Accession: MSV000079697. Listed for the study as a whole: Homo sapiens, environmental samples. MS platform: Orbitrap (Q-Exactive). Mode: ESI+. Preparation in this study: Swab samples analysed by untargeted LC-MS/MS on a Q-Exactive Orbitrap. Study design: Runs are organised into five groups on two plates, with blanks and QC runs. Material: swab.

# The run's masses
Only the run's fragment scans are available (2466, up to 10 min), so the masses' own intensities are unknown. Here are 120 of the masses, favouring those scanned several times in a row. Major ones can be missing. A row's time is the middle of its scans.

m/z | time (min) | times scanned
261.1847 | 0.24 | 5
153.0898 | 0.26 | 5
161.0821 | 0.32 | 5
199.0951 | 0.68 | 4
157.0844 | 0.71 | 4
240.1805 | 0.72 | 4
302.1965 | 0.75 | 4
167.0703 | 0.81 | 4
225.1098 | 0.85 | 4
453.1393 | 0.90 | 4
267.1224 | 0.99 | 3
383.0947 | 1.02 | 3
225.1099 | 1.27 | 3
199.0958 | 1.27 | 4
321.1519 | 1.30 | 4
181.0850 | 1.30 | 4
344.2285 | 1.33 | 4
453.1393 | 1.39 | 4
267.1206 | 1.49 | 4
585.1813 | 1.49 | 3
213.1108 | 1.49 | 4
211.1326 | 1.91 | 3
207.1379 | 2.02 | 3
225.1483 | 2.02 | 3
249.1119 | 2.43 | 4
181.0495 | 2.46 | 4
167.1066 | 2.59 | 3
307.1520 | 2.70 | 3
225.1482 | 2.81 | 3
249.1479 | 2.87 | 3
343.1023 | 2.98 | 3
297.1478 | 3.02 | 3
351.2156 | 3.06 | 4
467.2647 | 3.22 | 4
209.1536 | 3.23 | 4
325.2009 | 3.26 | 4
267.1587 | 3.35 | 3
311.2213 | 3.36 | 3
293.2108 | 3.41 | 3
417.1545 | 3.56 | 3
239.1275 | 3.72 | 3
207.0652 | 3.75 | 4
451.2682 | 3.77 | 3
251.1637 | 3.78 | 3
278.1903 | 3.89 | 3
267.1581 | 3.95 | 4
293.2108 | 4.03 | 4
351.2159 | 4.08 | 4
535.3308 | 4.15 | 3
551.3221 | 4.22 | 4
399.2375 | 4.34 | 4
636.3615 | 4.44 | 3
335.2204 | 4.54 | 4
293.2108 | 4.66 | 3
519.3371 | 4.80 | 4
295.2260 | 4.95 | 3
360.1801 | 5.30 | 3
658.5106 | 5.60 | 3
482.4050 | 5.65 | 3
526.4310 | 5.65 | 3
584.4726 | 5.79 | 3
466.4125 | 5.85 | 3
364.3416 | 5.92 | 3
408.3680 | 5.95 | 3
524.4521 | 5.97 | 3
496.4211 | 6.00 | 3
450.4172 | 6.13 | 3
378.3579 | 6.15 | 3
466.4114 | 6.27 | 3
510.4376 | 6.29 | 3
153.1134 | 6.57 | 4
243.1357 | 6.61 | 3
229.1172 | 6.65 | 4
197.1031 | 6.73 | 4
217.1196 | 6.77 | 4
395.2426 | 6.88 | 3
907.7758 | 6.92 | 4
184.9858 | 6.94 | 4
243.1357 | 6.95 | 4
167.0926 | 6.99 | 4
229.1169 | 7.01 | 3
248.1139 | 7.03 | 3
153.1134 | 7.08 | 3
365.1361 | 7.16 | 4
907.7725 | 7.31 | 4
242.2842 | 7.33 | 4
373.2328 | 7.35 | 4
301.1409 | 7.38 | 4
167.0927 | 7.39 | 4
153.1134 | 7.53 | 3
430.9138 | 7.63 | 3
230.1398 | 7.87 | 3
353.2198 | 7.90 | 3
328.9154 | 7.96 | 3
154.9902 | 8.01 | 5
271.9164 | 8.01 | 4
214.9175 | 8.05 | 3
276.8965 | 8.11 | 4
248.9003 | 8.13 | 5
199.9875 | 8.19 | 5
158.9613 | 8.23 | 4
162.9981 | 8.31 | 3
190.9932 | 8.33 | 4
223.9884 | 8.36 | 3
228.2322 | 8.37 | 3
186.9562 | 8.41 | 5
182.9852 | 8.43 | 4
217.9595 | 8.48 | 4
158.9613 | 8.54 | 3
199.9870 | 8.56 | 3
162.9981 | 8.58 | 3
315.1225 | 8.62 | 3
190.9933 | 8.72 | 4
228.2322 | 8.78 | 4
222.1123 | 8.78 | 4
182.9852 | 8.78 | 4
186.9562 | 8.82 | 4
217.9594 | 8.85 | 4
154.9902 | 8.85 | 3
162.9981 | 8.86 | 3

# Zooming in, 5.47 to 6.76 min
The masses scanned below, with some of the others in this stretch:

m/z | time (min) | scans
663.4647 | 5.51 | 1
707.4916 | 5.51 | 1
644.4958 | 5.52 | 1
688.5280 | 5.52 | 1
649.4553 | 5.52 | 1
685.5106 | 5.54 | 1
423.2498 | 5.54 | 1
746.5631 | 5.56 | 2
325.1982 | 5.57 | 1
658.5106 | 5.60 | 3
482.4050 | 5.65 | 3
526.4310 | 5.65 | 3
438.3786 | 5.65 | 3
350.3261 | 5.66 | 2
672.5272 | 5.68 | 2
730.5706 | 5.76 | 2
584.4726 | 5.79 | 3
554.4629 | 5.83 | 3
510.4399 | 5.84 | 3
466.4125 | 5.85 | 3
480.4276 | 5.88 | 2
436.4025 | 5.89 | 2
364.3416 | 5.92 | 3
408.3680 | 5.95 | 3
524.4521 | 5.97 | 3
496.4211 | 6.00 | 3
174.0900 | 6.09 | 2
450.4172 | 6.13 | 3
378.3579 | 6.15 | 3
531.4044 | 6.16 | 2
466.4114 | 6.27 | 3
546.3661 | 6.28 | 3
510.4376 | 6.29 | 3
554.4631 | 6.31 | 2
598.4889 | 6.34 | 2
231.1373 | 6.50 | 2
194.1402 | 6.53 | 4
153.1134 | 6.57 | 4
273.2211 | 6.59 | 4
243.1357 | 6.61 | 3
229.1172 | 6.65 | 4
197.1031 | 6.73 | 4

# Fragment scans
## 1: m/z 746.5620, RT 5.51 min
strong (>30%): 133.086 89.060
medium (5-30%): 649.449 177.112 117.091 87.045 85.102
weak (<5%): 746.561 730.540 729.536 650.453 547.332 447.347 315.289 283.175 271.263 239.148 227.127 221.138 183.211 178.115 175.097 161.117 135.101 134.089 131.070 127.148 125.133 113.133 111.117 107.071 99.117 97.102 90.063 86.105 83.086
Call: Tentatively CCCCCCCCCCCCCOCCOCCOCCOCCOCCOCCOCCOCCOCCOCCOCCOCCO or a related isomer (C37H76O13, [M+NH4]+). (p = 0.51).
Candidates for C37H76O13 [M+NH4]+, with the chance of each: CCCCCCCCCCCCCOCCOCCOCCOCCOCCOCCOCCOCCOCCOCCOCCOCCO: 0.37 | CC(C)CCCCCCCCCCOCCOCCOCCOCCOCCOCCOCCOCCOCCOCCOCCOCCO: 0.04 | something else: 0.59
Peaks: 85.102 C6H13+ | 87.045 C4H7O2+ | 89.060 C4H9O2+ | 117.091 C6H13O2+ | 131.070 C6H11O3+ | 133.086 C6H13O3+ | 177.112 C8H17O4+ | 221.138 C10H21O5+ | 746.561 precursor

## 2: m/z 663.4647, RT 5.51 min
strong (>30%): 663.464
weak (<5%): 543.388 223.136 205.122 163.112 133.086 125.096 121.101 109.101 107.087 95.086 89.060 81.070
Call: Tentatively C13-Alcohol-10-ethoxylate, CCCCCCCCCCCCCOCCOCCOCCOCCOCCOCCOCCOCCOCCOCCO or a related isomer (C33H68O11, [M+Na]+). (p = 0.51). Likely class: Organooxygen compounds. Another ion of the same compound would help confirm this.
Peaks: 81.070 C6H9+ | 89.060 C4H9O2+ | 95.086 C7H11+ | 109.101 C8H13+ | 133.086 C6H13O3+ | 163.112 C11H15O+ | 205.122 C13H17O2+ | 663.464 precursor

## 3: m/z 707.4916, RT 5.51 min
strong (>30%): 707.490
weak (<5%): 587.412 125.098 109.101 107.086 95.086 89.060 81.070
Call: Ion C35H72NaO12+, likely [M+Na]+ of C35H72O12; structure open. Another ion of the same compound would help confirm this. (p = 0.74).
Peaks: 81.070 C6H9+ | 89.060 C4H9O2+ | 95.086 C7H11+ | 107.086 C8H11+ | 109.101 C8H13+ | 587.412 C30H60NaO9+ | 707.490 precursor

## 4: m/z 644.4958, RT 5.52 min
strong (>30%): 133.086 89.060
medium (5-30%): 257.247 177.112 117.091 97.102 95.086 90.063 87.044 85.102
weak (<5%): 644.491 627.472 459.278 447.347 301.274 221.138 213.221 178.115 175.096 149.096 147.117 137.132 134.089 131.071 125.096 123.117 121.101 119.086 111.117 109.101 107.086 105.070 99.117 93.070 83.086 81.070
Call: Tentatively CCCCCCCCCCCCOCCOCCOCCOCCOCCOCCOCCOCCOCCOCCO or a related isomer (C32H66O11, [M+NH4]+). (p = 0.65). Likely class: Organooxygen compounds.
Peaks: 83.086 C6H11+ | 85.102 C6H13+ | 87.044 C4H7O2+ | 89.060 C4H9O2+ | 95.086 C7H11+ | 97.102 C7H13+ | 109.101 C8H13+ | 117.091 C6H13O2+ | 133.086 C6H13O3+ | 177.112 C8H17O4+ | 257.247 C16H33O2+ | 301.274 C18H37O3+ | 644.491 precursor

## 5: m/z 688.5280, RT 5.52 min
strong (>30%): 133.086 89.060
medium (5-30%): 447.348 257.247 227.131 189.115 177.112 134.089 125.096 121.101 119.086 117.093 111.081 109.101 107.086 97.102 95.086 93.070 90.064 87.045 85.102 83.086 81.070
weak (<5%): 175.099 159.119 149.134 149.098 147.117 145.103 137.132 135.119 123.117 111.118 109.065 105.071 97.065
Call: Fragments with one fitting formula: 133.086 C6H13O3+, 119.086 C9H11+, 111.081 C7H11O+, 109.101 C8H13+, 107.086 C8H11+, 97.102 C7H13+, 95.086 C7H11+, 93.070 C7H9+, 89.060 C4H9O2+, 87.045 C4H7O2+, 85.102 C6H13+, 83.086 C6H11+, 81.070 C6H9+. No formula scored well. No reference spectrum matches.

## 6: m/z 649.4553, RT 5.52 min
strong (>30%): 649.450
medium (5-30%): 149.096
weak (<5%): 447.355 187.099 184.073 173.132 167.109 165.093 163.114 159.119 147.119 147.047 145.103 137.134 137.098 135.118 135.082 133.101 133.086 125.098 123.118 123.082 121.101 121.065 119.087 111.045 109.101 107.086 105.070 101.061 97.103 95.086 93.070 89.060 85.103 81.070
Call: Fragments with one fitting formula: 173.132 C13H17+, 133.101 C10H13+, 121.065 C8H9O+, 109.101 C8H13+, 107.086 C8H11+, 105.070 C8H9+, 95.086 C7H11+, 93.070 C7H9+, 89.060 C4H9O2+, 81.070 C6H9+. No formula scored well. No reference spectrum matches.

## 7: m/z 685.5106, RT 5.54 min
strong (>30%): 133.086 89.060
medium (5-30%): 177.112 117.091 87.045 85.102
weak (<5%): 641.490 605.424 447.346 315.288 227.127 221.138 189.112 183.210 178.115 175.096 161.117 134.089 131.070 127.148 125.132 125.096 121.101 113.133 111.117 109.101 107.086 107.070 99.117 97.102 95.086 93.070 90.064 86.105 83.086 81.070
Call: Appears at about the same time as scan 3, and together they fit one molecule, C35H72O12, as [M+Na]+ there and [M+H]+ here. That would make the ion C35H73O12+.
Peaks: 85.102 C6H13+ | 87.045 C4H7O2+ | 89.060 C4H9O2+ | 97.102 C7H13+ | 117.091 C6H13O2+ | 133.086 C6H13O3+ | 177.112 C8H17O4+

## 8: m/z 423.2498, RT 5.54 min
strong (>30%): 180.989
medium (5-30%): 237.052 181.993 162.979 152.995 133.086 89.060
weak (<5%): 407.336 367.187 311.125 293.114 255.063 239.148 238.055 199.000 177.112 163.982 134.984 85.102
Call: Tentatively dibutyl 2-dibutoxyphosphorylbutanedioate, CCCCOC(=O)CC(C(=O)OCCCC)P(=O)(OCCCC)OCCCC (C20H39O7P, [M+H]+). (p = 0.54).
Candidates for C20H39O7P [M+H]+, with the chance of each: dibutyl 2-dibutoxyphosphorylbutanedioate, CCCCOC(=O)CC(C(=O)OCCCC)P(=O)(OCCCC)OCCCC: 0.54 | something else: 0.46
Peaks: 89.060 C4H9O2+ | 133.086 C6H13O3+ | 152.995 C3H6O5P+ | 162.979 C4H4O5P+ | 180.989 C4H6O6P+ | 199.000 C4H8O7P+ | 237.052 C8H14O6P+

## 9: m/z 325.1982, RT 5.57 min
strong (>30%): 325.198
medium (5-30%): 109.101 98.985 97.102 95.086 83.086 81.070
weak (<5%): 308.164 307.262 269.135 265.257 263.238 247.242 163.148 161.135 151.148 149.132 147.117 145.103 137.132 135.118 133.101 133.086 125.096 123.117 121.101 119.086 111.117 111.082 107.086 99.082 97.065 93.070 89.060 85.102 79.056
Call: Ion C16H30NaO5+, likely [M+Na]+ of C16H30O5; structure open. Another ion of the same compound would help confirm this. (p = 0.91).
Peaks: 81.070 C6H9+ | 83.086 C6H11+ | 85.102 C6H13+ | 89.060 C4H9O2+ | 93.070 C7H9+ | 95.086 C7H11+ | 97.065 C6H9O+ | 97.102 C7H13+ | 107.086 C8H11+ | 109.101 C8H13+ | 111.117 C8H15+ | 119.086 C9H11+ | 123.117 C9H15+ | 133.086 C6H13O3+ | 133.101 C10H13+ | 137.132 C10H17+ | 147.117 C11H15+ | 149.132 C11H17+ | 151.148 C11H19+ | 163.148 C12H19+ | 269.135 C12H22NaO5+ loss of C4H8 | 325.198 precursor

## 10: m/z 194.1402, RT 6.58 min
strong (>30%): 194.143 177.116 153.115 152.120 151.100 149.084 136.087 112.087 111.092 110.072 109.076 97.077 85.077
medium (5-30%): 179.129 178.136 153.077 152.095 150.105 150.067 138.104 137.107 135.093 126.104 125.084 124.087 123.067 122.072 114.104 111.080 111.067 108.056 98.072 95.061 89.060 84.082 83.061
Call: Losses from the precursor: C3H6 to 152.095. Fragments with one fitting formula: 137.107 C8H13N2+, 136.087 C7H10N3+, 124.087 C6H10N3+, 112.087 C5H10N3+, 111.092 C6H11N2+, 110.072 C5H8N3+, 109.076 C6H9N2+, 95.061 C5H7N2+, 89.060 C4H9O2+, 85.077 C4H9N2+, 83.061 C4H7N2+. Ranked ion formulas (unconfirmed): C9H16N5+ 0.14. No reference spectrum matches.

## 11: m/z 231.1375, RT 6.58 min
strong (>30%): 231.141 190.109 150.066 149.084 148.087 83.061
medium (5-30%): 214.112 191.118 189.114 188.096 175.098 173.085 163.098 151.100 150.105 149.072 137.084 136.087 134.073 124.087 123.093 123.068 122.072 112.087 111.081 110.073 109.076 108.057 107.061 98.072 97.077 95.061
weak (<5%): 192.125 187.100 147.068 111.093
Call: Losses from the precursor: NH3 to 214.112. Fragments with one fitting formula: 124.087 C6H10N3+, 122.072 C6H8N3+, 112.087 C5H10N3+, 111.081 C7H11O+, 109.076 C6H9N2+, 95.061 C5H7N2+, 83.061 C4H7N2+. No formula scored well. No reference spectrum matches.

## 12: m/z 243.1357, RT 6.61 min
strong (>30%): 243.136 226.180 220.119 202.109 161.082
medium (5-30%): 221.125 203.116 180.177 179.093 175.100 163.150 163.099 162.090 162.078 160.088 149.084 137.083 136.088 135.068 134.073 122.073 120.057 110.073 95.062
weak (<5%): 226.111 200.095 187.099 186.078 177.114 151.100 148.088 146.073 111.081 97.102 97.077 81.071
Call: Ion formula C12H15N6+; adduct and structure open. Another ion of the same compound would help confirm this.

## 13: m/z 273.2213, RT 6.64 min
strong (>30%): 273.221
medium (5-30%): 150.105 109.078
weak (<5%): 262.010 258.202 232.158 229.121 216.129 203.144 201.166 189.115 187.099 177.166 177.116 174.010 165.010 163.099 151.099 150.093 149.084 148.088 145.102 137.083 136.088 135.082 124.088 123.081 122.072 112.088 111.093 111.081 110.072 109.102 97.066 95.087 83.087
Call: Tentative composition C19H29O+. This scan alone may not settle the call.

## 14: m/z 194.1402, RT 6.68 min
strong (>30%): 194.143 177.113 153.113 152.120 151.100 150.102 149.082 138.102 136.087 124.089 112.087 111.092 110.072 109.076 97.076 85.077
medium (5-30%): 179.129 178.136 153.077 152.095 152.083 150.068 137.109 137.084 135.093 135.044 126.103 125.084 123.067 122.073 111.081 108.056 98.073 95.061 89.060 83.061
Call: Losses from the precursor: NH3 to 177.113, C2H7N to 149.082. Ranked ion formulas (unconfirmed): C9H16N5+ 0.87. If right, neutral C9H15N5, [M+H]+. Under C9H16N5+: fragments: 153.113 C7H13N4+, 150.102 C8H12N3+, 149.082 C7H9N4+, 138.102 C7H12N3+, 136.087 C7H10N3+, 126.103 C6H12N3+, 112.087 C5H10N3+, 111.092 C6H11N2+, 110.072 C5H8N3+, 109.076 C6H9N2+, 108.056 C5H6N3+, 97.076 C5H9N2+, 95.061 C5H7N2+, 85.077 C4H9N2+, 83.061 C4H7N2+. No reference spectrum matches.

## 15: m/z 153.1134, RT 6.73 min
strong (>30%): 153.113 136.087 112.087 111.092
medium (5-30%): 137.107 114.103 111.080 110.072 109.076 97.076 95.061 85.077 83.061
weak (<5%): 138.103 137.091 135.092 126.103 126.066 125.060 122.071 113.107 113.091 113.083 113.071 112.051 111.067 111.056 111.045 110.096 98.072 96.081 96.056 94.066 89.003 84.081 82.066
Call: Ion formula C7H13N4+; adduct and structure open. (p = 1.00).
Peaks: 83.061 C4H7N2+ loss of C3H6N2 | 85.077 C4H9N2+ loss of C3H4N2 | 95.061 C5H7N2+ loss of C2H6N2 | 97.076 C5H9N2+ loss of C2H4N2 | 109.076 C6H9N2+ loss of CH4N2 | 110.072 C5H8N3+ loss of C2H5N | 111.092 C6H11N2+ loss of CH2N2 | 112.087 C5H10N3+ loss of C2H3N | 114.103 C5H12N3+ loss of C2HN | 136.087 C7H10N3+ loss of NH3 | 153.113 precursor

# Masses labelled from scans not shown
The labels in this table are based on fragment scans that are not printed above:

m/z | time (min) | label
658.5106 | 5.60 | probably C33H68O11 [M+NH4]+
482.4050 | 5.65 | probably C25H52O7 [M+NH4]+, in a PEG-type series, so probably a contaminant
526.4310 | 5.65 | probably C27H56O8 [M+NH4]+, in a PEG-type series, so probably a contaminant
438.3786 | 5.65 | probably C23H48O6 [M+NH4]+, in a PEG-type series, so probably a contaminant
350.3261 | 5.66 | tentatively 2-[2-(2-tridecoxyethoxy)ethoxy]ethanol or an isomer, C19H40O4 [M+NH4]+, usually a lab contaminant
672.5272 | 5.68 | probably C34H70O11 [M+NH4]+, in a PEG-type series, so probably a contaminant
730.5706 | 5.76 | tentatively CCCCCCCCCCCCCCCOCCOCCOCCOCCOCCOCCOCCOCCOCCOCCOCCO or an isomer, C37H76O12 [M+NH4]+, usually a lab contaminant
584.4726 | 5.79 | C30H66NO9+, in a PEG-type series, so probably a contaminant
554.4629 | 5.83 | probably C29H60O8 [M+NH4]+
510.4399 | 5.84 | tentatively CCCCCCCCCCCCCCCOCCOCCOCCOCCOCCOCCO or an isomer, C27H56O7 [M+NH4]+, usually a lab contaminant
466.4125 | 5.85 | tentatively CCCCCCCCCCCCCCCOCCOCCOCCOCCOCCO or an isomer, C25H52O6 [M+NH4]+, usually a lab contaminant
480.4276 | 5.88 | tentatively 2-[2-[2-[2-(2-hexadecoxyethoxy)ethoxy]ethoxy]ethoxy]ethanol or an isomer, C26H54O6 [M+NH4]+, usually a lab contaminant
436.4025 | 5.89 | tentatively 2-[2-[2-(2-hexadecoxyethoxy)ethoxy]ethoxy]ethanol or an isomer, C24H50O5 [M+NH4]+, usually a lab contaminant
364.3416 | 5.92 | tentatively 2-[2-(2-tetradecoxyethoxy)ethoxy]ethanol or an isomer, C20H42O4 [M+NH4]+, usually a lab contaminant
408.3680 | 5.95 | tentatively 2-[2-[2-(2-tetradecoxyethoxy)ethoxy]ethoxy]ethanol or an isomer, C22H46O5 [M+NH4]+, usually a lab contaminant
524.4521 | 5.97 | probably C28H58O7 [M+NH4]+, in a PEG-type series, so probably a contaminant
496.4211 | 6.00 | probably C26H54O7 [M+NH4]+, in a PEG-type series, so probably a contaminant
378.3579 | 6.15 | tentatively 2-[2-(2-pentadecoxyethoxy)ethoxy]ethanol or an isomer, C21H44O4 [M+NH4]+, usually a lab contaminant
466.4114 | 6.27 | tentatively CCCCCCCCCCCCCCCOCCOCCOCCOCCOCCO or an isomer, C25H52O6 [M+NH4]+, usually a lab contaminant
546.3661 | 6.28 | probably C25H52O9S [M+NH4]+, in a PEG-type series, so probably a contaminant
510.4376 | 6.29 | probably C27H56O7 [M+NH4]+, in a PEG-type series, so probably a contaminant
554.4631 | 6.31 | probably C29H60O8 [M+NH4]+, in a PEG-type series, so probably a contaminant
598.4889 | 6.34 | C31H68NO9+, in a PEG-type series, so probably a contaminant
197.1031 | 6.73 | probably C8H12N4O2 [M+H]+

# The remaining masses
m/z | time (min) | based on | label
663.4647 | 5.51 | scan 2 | tentatively C13-Alcohol-10-ethoxylate or an isomer, C33H68O11 [M+Na]+, usually a lab contaminant
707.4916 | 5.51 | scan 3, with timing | probably [M+Na]+ of the molecule that gives 685.5106 (C35H72O12)
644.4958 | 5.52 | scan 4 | tentatively CCCCCCCCCCCCOCCOCCOCCOCCOCCOCCOCCOCCOCCOCCO or an isomer, C32H66O11 [M+NH4]+, usually a lab contaminant
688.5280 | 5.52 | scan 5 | unassigned
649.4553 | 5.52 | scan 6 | unassigned
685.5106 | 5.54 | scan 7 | probably C35H72O12 [M+H]+
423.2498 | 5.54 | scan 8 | tentatively dibutyl 2-dibutoxyphosphorylbutanedioate, C20H39O7P [M+H]+, usually a lab contaminant
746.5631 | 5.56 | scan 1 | tentatively CCCCCCCCCCCCCOCCOCCOCCOCCOCCOCCOCCOCCOCCOCCOCCOCCO or an isomer, C37H76O13 [M+NH4]+, usually a lab contaminant
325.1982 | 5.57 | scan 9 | probably C16H30O5 [M+Na]+
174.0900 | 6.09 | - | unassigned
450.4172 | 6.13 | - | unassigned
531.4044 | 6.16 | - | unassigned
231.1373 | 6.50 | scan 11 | unassigned
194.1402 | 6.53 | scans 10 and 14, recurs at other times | unassigned (perhaps background, or a peak's tail)
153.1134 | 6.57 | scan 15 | C7H13N4+
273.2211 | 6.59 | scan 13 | tentatively C19H29O+
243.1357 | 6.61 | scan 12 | probably C12H15N6+
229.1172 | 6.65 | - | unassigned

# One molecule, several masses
- At 5.54 min, 2 masses probably come from one molecule, C35H72O12: 685.5106 [M+H]+ and 707.4916 [M+Na]+.